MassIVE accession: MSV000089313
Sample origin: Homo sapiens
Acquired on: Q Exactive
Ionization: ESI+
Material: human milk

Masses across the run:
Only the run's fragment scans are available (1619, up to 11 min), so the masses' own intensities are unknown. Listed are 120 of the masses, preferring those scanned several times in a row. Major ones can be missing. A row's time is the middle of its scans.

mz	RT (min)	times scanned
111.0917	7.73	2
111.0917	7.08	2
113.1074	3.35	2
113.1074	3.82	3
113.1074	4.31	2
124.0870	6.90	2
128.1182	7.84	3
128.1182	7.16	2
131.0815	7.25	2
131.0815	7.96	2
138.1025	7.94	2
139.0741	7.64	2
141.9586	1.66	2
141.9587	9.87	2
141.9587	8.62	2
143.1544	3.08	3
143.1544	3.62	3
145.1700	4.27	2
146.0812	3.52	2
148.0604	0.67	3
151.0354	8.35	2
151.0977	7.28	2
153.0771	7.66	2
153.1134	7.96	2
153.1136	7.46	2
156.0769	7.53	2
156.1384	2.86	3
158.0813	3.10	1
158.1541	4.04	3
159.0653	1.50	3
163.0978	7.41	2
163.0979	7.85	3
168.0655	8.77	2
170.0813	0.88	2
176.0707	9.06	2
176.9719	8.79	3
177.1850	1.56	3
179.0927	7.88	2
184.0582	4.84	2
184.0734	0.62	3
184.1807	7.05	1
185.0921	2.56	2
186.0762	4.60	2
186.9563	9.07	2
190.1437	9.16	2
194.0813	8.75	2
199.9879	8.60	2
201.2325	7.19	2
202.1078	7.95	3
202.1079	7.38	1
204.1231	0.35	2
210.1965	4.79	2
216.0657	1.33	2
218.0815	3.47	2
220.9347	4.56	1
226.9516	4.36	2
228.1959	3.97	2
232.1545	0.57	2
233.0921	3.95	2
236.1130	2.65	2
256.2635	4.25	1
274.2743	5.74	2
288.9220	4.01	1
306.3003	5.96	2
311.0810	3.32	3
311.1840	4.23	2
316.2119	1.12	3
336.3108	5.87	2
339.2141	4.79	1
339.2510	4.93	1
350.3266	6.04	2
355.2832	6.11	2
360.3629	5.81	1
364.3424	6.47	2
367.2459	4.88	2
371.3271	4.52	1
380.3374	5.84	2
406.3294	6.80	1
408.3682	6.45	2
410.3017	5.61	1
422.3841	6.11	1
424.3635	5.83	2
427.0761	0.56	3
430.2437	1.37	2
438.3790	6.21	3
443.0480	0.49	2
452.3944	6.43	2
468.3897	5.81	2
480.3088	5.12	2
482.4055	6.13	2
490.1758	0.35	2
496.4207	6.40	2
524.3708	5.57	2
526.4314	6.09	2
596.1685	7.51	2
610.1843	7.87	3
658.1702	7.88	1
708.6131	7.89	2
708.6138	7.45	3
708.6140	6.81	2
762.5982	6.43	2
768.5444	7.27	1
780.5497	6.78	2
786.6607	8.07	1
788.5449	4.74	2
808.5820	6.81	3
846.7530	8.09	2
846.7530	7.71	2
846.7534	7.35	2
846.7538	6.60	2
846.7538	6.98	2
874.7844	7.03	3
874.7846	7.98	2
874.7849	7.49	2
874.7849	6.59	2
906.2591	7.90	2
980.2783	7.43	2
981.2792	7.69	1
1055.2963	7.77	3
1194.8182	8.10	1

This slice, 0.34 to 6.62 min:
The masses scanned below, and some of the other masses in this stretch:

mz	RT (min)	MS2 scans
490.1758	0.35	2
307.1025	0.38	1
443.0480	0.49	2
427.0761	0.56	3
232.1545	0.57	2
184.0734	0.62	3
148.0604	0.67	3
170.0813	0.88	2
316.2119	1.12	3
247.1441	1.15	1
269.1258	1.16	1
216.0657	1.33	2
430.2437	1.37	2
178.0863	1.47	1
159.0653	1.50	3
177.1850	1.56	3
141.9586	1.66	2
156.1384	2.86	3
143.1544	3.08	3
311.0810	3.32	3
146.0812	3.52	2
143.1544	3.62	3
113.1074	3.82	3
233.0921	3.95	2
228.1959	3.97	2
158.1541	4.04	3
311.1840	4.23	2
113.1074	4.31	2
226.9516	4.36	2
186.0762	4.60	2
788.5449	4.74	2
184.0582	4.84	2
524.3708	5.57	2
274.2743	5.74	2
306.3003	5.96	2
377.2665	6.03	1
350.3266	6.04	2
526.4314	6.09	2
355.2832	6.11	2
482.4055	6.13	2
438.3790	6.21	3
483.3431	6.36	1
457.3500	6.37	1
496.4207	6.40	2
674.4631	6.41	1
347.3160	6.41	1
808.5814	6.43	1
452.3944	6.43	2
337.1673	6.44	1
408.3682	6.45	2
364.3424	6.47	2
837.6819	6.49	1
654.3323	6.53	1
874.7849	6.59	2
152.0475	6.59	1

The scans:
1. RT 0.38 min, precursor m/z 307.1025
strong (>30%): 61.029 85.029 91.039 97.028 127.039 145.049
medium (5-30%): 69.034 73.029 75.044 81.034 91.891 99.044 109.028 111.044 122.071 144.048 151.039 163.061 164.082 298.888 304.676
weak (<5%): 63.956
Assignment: Composition C12H19O9+; not identified further. (p = 1.00).
Peak assignments:
- m/z 163.061 C6H11O5+
- m/z 151.039 C8H7O3+
- m/z 145.049 C6H9O4+
- m/z 127.039 C6H7O3+
- m/z 111.044 C6H7O2+
- m/z 109.028 C6H5O2+
- m/z 99.044 C5H7O2+
- m/z 97.028 C5H5O2+
- m/z 91.039 C3H7O3+
- m/z 85.029 C4H5O2+
- m/z 81.034 C5H5O+
- m/z 75.044 C3H7O2+
- m/z 73.029 C3H5O2+
- m/z 69.034 C4H5O+
- m/z 61.029 C2H5O2+

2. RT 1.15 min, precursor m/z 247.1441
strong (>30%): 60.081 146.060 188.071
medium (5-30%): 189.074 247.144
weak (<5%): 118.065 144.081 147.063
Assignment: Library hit: Hypaphorine; C14H18N2O2; [M+H]+; C[N+](C)(C)C(Cc1c[nH]c2ccccc12)C(=O)[O-]. Regioisomers cannot be ruled out by MS2. (Organic acids and derivatives > Carboxylic acids and derivatives).
Peak assignments:
- m/z 247.144 C14H19N2O2+ (precursor)
- m/z 188.071 C11H10NO2+ (C3H9N lost)
- m/z 146.060 C9H8NO+
- m/z 144.081 C10H10N+
- m/z 118.065 C8H8N+ from *c1c[nH]c2ccccc12
- m/z 60.081 C3H10N+ protonated trimethylamine

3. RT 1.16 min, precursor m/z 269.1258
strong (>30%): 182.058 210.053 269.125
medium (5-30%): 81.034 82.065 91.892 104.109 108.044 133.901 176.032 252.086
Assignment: Elutes with scan 2, and the two masses fit one molecule, C14H18N2O2, as [M+H]+ there and [M+Na]+ here. That would make the ion C14H18N2NaO2+.
Peak assignments:
- m/z 269.125 C14H18N2NaO2+ (precursor)
- m/z 210.053 C11H9NNaO2+ (C3H9N lost)
- m/z 182.058 C10H9NNaO+ (C4H9NO lost)
- m/z 108.044 C6H6NO+
- m/z 82.065 C5H8N+
- m/z 81.034 C5H5O+

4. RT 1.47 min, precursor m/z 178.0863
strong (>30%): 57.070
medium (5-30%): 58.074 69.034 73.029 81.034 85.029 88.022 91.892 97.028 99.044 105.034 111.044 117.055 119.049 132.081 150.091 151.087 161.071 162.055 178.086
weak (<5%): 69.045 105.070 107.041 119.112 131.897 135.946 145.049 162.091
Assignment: Composition C10H12NO2+; not identified further. (p = 0.96).
Peak assignments:
- m/z 178.086 C10H12NO2+ (precursor)
- m/z 162.055 C9H8NO2+ (CH4 lost)
- m/z 150.091 C9H12NO+ (CO lost)
- m/z 132.081 C9H10N+ (CH2O2 lost)
- m/z 119.049 C8H7O+ (C2H5NO lost)
- m/z 111.044 C6H7O2+ (C4H5N lost)
- m/z 105.070 C8H9+ (C2H3NO2 lost)
- m/z 105.034 C7H5O+ (C3H7NO lost)
- m/z 99.044 C5H7O2+ (C5H5N lost)
- m/z 97.028 C5H5O2+ (C5H7N lost)
- m/z 85.029 C4H5O2+ (C6H7N lost)
- m/z 81.034 C5H5O+ (C5H7NO lost)
- m/z 73.029 C3H5O2+
- m/z 69.034 C4H5O+
- m/z 57.070 C4H9+

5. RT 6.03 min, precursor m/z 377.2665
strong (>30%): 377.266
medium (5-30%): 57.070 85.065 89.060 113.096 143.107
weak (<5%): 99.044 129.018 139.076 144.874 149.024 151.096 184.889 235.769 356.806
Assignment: [M+Na]+ of MG 18:2, C21H38O4. This ion alone may not settle the call. (p = 0.93).
Peak assignments:
- m/z 377.266 C21H38NaO4+ (precursor)
- m/z 151.096 C6H15O4+
- m/z 143.107 C8H15O2+
- m/z 139.076 C8H11O2+
- m/z 129.018 C5H5O4+
- m/z 113.096 C7H13O+
- m/z 99.044 C5H7O2+
- m/z 85.065 C5H9O+
- m/z 57.070 C4H9+

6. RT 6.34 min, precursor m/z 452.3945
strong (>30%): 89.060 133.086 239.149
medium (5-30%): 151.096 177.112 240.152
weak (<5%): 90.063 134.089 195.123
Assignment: [M+NH4]+ of C24H50O6; probably CCCCCCCCCCCCCCOCCOCCOCCOCCOCCO or a near isomer. (p = 0.75). Class: Organooxygen compounds.
Peak assignments:
- m/z 239.149 C10H23O6+
- m/z 195.123 C8H19O5+
- m/z 151.096 C6H15O4+

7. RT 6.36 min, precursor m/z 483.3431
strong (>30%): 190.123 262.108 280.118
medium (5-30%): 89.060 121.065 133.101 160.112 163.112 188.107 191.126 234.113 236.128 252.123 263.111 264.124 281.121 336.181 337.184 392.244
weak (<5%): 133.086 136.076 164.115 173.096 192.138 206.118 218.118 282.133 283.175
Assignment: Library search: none. Formula candidates: C26H47N2O6+ 0.19. Low-mass fragments fit 163.112 C11H15O+, 160.112 C11H14N+, 133.101 C10H13+, 121.065 C8H9O+, 89.060 C4H9O2+.

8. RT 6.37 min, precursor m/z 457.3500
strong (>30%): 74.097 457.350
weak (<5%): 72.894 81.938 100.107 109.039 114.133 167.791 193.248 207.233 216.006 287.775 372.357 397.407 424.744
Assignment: Appears at about the same time as scan 6, and the two masses fit one molecule, C24H50O6, as [M+NH4]+ there and [M+Na]+ here. So this ion is probably C24H50NaO6+.

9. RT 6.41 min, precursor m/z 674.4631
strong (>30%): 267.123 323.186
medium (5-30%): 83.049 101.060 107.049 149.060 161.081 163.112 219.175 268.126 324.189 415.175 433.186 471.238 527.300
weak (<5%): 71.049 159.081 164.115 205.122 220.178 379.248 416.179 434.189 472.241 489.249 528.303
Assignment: Likely CC(C)(C)c1cc(CCC(=O)OCC(CO)(CO)COC(=O)CCc2cc(C(C)(C)C)c(O)c(C(C)(C)C)c2)cc(C(C)(C)C)c1O (C39H60O8, [M+NH4]+). (p = 0.76). Class: Benzene and substituted derivatives.
Ranked candidates for C39H60O8 [M+NH4]+:
- CC(C)(C)c1cc(CCC(=O)OCC(CO)(CO)COC(=O)CCc2cc(C(C)(C)C)c(O)c(C(C)(C)C)c2)cc(C(C)(C)C)c1O: 0.76
- none of these: 0.24
Peak assignments:
- m/z 489.249 C27H37O8+
- m/z 433.186 C23H29O8+
- m/z 323.186 C18H27O5+
- m/z 267.123 C14H19O5+
- m/z 219.175 C15H23O+ from *Cc1cc(C(C)(C)C)c(O)c(C(C)(C)C)c1
- m/z 163.112 C11H15O+
- m/z 161.081 C7H13O4+
- m/z 149.060 C9H9O2+
- m/z 107.049 C7H7O+ hydroxybenzyl
- m/z 101.060 C5H9O2+
- m/z 83.049 C5H7O+

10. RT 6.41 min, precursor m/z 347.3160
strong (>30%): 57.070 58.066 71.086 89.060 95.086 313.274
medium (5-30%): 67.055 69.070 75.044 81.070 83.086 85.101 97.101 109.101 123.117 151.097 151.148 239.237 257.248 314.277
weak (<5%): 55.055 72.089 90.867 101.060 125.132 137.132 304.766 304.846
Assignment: [M+H]+ of C20H42O4; a weak lead is 2-[2-(2-tetradecoxyethoxy)ethoxy]ethanol, CCCCCCCCCCCCCCOCCOCCOCCO or something close to it. (p = 0.63). Class: Organooxygen compounds.
Peak assignments:
- m/z 313.274 C19H37O3+
- m/z 257.248 C16H33O2+ (C4H10O2 lost)
- m/z 151.148 C11H19+
- m/z 151.097 C6H15O4+
- m/z 137.132 C10H17+
- m/z 125.132 C9H17+
- m/z 123.117 C9H15+
- m/z 109.101 C8H13+
- m/z 101.060 C5H9O2+
- m/z 97.101 C7H13+
- m/z 95.086 C7H11+
- m/z 85.101 C6H13+
- m/z 83.086 C6H11+
- m/z 81.070 C6H9+
- m/z 75.044 C3H7O2+
- m/z 71.086 C5H11+
- m/z 69.070 C5H9+
- m/z 67.055 C5H7+
- m/z 57.070 C4H9+

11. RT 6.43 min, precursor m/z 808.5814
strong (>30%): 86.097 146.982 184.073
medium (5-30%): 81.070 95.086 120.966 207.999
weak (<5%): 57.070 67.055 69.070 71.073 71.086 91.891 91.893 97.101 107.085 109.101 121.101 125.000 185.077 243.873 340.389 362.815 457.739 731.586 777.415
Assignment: Best ion formula, uncertain: C44H84NNaO8P+. (p = 0.52).
Peak assignments:
- m/z 207.999 C3H8NNaO6P+
- m/z 146.982 C2H5NaO4P+
- m/z 95.086 C7H11+
- m/z 86.097 C5H12N+
- m/z 81.070 C6H9+
- m/z 57.070 C4H9+

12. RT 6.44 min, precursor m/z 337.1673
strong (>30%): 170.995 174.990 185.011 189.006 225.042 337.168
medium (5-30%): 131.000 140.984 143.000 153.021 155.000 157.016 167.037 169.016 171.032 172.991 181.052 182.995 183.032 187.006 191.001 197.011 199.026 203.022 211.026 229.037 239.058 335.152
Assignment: Likely metal adduct ion. (p = 0.88)

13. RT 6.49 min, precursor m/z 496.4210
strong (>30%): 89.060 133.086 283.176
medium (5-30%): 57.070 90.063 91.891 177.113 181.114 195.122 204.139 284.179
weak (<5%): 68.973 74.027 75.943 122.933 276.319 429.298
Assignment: C26H58NO7+; most likely C26H54O7 as [M+NH4]+. No structure assigned. (p = 0.89).
Peak assignments:
- m/z 283.176 C12H27O7+
- m/z 204.139 C13H18NO+
- m/z 195.122 C8H19O5+
- m/z 57.070 C4H9+

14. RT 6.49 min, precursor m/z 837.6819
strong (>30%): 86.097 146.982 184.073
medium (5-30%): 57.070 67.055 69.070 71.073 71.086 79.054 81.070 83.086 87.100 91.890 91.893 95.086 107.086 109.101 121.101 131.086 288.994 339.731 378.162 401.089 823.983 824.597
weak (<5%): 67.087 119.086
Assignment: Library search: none. No confident formula. Low-mass fragments fit 131.086 C10H11+, 121.101 C9H13+, 109.101 C8H13+, 107.086 C8H11+, 95.086 C7H11+, 86.097 C5H12N+, 83.086 C6H11+, 81.070 C6H9+, 79.054 C6H7+, 71.086 C5H11+, 69.070 C5H9+, 67.055 C5H7+, 57.070 C4H9+.

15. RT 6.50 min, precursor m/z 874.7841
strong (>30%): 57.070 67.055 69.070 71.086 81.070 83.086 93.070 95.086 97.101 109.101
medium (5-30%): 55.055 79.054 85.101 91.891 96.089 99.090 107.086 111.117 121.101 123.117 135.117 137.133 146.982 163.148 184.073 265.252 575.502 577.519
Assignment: Best ion formula, uncertain: C55H104NO6+.
Peak assignments:
- m/z 577.519 C37H69O4+
- m/z 265.252 C18H33O+
- m/z 163.148 C12H19+
- m/z 137.133 C10H17+
- m/z 135.117 C10H15+
- m/z 123.117 C9H15+
- m/z 121.101 C9H13+
- m/z 111.117 C8H15+
- m/z 109.101 C8H13+
- m/z 107.086 C8H11+
- m/z 97.101 C7H13+
- m/z 95.086 C7H11+
- m/z 93.070 C7H9+
- m/z 85.101 C6H13+
- m/z 83.086 C6H11+
- m/z 81.070 C6H9+
- m/z 79.054 C6H7+
- m/z 71.086 C5H11+
- m/z 69.070 C5H9+
- m/z 67.055 C5H7+
- m/z 57.070 C4H9+
- m/z 55.055 C4H7+

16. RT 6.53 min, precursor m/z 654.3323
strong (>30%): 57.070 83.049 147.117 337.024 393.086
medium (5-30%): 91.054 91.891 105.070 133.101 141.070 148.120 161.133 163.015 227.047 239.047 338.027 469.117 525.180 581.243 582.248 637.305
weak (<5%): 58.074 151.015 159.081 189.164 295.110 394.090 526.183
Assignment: C33H54NO8P2+; most likely C33H50O8P2 as [M+NH4]+. No structure assigned. (p = 0.76).
Ranked candidates for C33H50O8P2 [M+NH4]+:
- CC(C)(C)c1ccc(OP2(=O)OCC3(CO2)COP(=O)(Oc2ccc(C(C)(C)C)cc2C(C)(C)C)OC3)c(C(C)(C)C)c1: 0.39
- none of these: 0.61
Peak assignments:
- m/z 637.305 C33H51O8P2+ (NH3 lost)
- m/z 581.243 C29H43O8P2+ (C4H11N lost)
- m/z 525.180 C25H35O8P2+
- m/z 469.117 C21H27O8P2+
- m/z 393.086 C15H23O8P2+
- m/z 337.024 C11H15O8P2+
- m/z 295.110 C15H20O4P+
- m/z 239.047 C11H12O4P+
- m/z 227.047 C10H12O4P+
- m/z 189.164 C14H21+
- m/z 163.015 C5H8O4P+
- m/z 161.133 C12H17+
- m/z 159.081 C11H11O+
- m/z 147.117 C11H15+
- m/z 141.070 C11H9+
- m/z 133.101 C10H13+
- m/z 105.070 C8H9+
- m/z 91.054 C7H7+
- m/z 83.049 C5H7O+
- m/z 57.070 C4H9+

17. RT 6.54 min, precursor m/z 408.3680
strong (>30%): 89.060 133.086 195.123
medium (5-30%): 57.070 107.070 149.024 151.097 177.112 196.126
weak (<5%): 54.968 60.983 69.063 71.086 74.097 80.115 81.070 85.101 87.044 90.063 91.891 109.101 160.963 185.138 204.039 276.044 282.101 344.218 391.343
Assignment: [M+NH4]+ of C22H46O5; a weak lead is 2-[2-[2-(2-tetradecoxyethoxy)ethoxy]ethoxy]ethanol, CCCCCCCCCCCCCCOCCOCCOCCOCCO or something close to it. (p = 0.63). Class: Organooxygen compounds.
Peak assignments:
- m/z 391.343 C22H47O5+ (NH3 lost)
- m/z 195.123 C8H19O5+
- m/z 151.097 C6H15O4+
- m/z 107.070 C4H11O3+
- m/z 57.070 C4H9+

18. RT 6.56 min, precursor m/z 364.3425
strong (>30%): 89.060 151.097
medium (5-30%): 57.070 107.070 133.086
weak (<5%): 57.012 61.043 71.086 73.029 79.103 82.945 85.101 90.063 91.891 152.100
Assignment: [M+NH4]+ of C20H42O4; a weak lead is 2-[2-(2-tetradecoxyethoxy)ethoxy]ethanol, CCCCCCCCCCCCCCOCCOCCOCCO or something close to it. (p = 0.59). Class: Organooxygen compounds.
Peak assignments:
- m/z 151.097 C6H15O4+
- m/z 107.070 C4H11O3+
- m/z 85.101 C6H13+
- m/z 73.029 C3H5O2+
- m/z 71.086 C5H11+
- m/z 57.070 C4H9+

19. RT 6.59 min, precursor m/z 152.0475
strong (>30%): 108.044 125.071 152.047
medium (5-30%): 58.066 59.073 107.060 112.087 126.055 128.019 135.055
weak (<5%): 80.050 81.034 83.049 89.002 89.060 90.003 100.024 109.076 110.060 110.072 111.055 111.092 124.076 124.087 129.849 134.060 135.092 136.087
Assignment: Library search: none. No confident formula. Low-mass fragments fit 89.060 C4H9O2+, 80.050 C5H6N+, 58.066 C3H8N+.

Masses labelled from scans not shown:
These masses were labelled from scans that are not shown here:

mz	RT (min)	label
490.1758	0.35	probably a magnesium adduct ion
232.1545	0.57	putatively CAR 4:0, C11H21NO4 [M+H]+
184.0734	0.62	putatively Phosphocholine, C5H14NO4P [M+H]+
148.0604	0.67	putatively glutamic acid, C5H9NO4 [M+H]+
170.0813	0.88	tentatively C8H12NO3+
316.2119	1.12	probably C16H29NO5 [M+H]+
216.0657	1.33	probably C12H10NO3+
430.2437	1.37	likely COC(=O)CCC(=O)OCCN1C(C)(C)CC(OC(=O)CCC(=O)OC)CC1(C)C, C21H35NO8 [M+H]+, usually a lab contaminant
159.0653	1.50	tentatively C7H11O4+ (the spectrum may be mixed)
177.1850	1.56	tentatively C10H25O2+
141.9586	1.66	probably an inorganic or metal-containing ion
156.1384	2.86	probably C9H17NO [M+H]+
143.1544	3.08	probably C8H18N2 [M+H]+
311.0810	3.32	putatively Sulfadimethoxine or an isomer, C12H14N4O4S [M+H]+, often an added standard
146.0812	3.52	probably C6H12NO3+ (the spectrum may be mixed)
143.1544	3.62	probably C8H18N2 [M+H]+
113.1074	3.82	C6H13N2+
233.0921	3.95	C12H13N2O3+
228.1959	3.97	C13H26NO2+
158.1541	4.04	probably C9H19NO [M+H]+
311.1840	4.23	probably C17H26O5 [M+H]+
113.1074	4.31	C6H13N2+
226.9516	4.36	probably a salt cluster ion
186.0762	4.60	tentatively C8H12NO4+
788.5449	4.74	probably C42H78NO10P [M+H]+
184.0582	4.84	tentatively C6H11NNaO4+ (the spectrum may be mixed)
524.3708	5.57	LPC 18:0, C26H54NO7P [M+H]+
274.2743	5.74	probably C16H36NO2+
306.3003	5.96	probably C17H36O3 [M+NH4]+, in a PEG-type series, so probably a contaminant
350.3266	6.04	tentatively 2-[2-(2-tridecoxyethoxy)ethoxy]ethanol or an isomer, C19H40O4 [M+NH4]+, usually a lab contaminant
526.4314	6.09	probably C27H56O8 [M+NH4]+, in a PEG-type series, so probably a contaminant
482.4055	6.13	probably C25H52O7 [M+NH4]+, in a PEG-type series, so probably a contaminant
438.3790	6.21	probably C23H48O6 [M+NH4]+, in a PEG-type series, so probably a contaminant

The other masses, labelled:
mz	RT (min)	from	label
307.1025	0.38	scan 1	C12H19O9+
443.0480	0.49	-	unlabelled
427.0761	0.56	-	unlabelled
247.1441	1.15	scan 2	putatively Hypaphorine, C14H18N2O2 [M+H]+
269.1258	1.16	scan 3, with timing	probably [M+Na]+ of the molecule that gives 247.1441 (putatively Hypaphorine)
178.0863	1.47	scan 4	C10H12NO2+
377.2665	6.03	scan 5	likely MG 18:2, C21H38O4 [M+Na]+
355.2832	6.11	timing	probably [M+H]+ of the molecule that gives 377.2665 (likely MG 18:2)
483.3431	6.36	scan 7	unlabelled
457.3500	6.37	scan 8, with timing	probably [M+Na]+ of the molecule that gives 452.3944 (likely CCCCCCCCCCCCCCOCCOCCOCCOCCOCCO or an isomer), usually a lab contaminant
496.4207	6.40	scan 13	probably C26H54O7 [M+NH4]+, in a PEG-type series, so probably a contaminant
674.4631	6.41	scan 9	likely CC(C)(C)c1cc(CCC(=O)OCC(CO)(CO)COC(=O)CCc2cc(C(C)(C)C)c(O)c(C(C)(C)C)c2)cc(C(C)(C)C)c1O, C39H60O8 [M+NH4]+, usually a lab contaminant
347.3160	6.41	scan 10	tentatively 2-[2-(2-tetradecoxyethoxy)ethoxy]ethanol or an isomer, C20H42O4 [M+H]+, usually a lab contaminant
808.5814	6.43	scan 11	tentatively C44H84NNaO8P+
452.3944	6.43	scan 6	likely CCCCCCCCCCCCCCOCCOCCOCCOCCOCCO or an isomer, C24H50O6 [M+NH4]+, usually a lab contaminant
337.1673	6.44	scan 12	probably a metal adduct ion
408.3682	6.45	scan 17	tentatively 2-[2-[2-(2-tetradecoxyethoxy)ethoxy]ethoxy]ethanol or an isomer, C22H46O5 [M+NH4]+, usually a lab contaminant
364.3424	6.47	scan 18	tentatively 2-[2-(2-tetradecoxyethoxy)ethoxy]ethanol or an isomer, C20H42O4 [M+NH4]+, usually a lab contaminant
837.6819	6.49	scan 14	unlabelled
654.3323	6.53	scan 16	probably C33H50O8P2 [M+NH4]+
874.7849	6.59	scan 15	tentatively C55H104NO6+
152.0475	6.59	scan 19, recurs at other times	unlabelled (perhaps background, or a peak's tail)

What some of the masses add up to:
- At 1.15 min, 2 masses probably come from one molecule, putatively Hypaphorine (C14H18N2O2): 247.1441 [M+H]+ and 269.1258 [M+Na]+.
- At 6.03 min, 2 masses probably come from one molecule, likely MG 18:2 (C21H38O4): 377.2665 [M+Na]+ and 355.2832 [M+H]+.
- At 6.43 min, 2 masses probably come from one molecule, likely CCCCCCCCCCCCCCOCCOCCOCCOCCOCCO or an isomer (C24H50O6), usually a lab contaminant: 452.3944 [M+NH4]+ and 457.3500 [M+Na]+.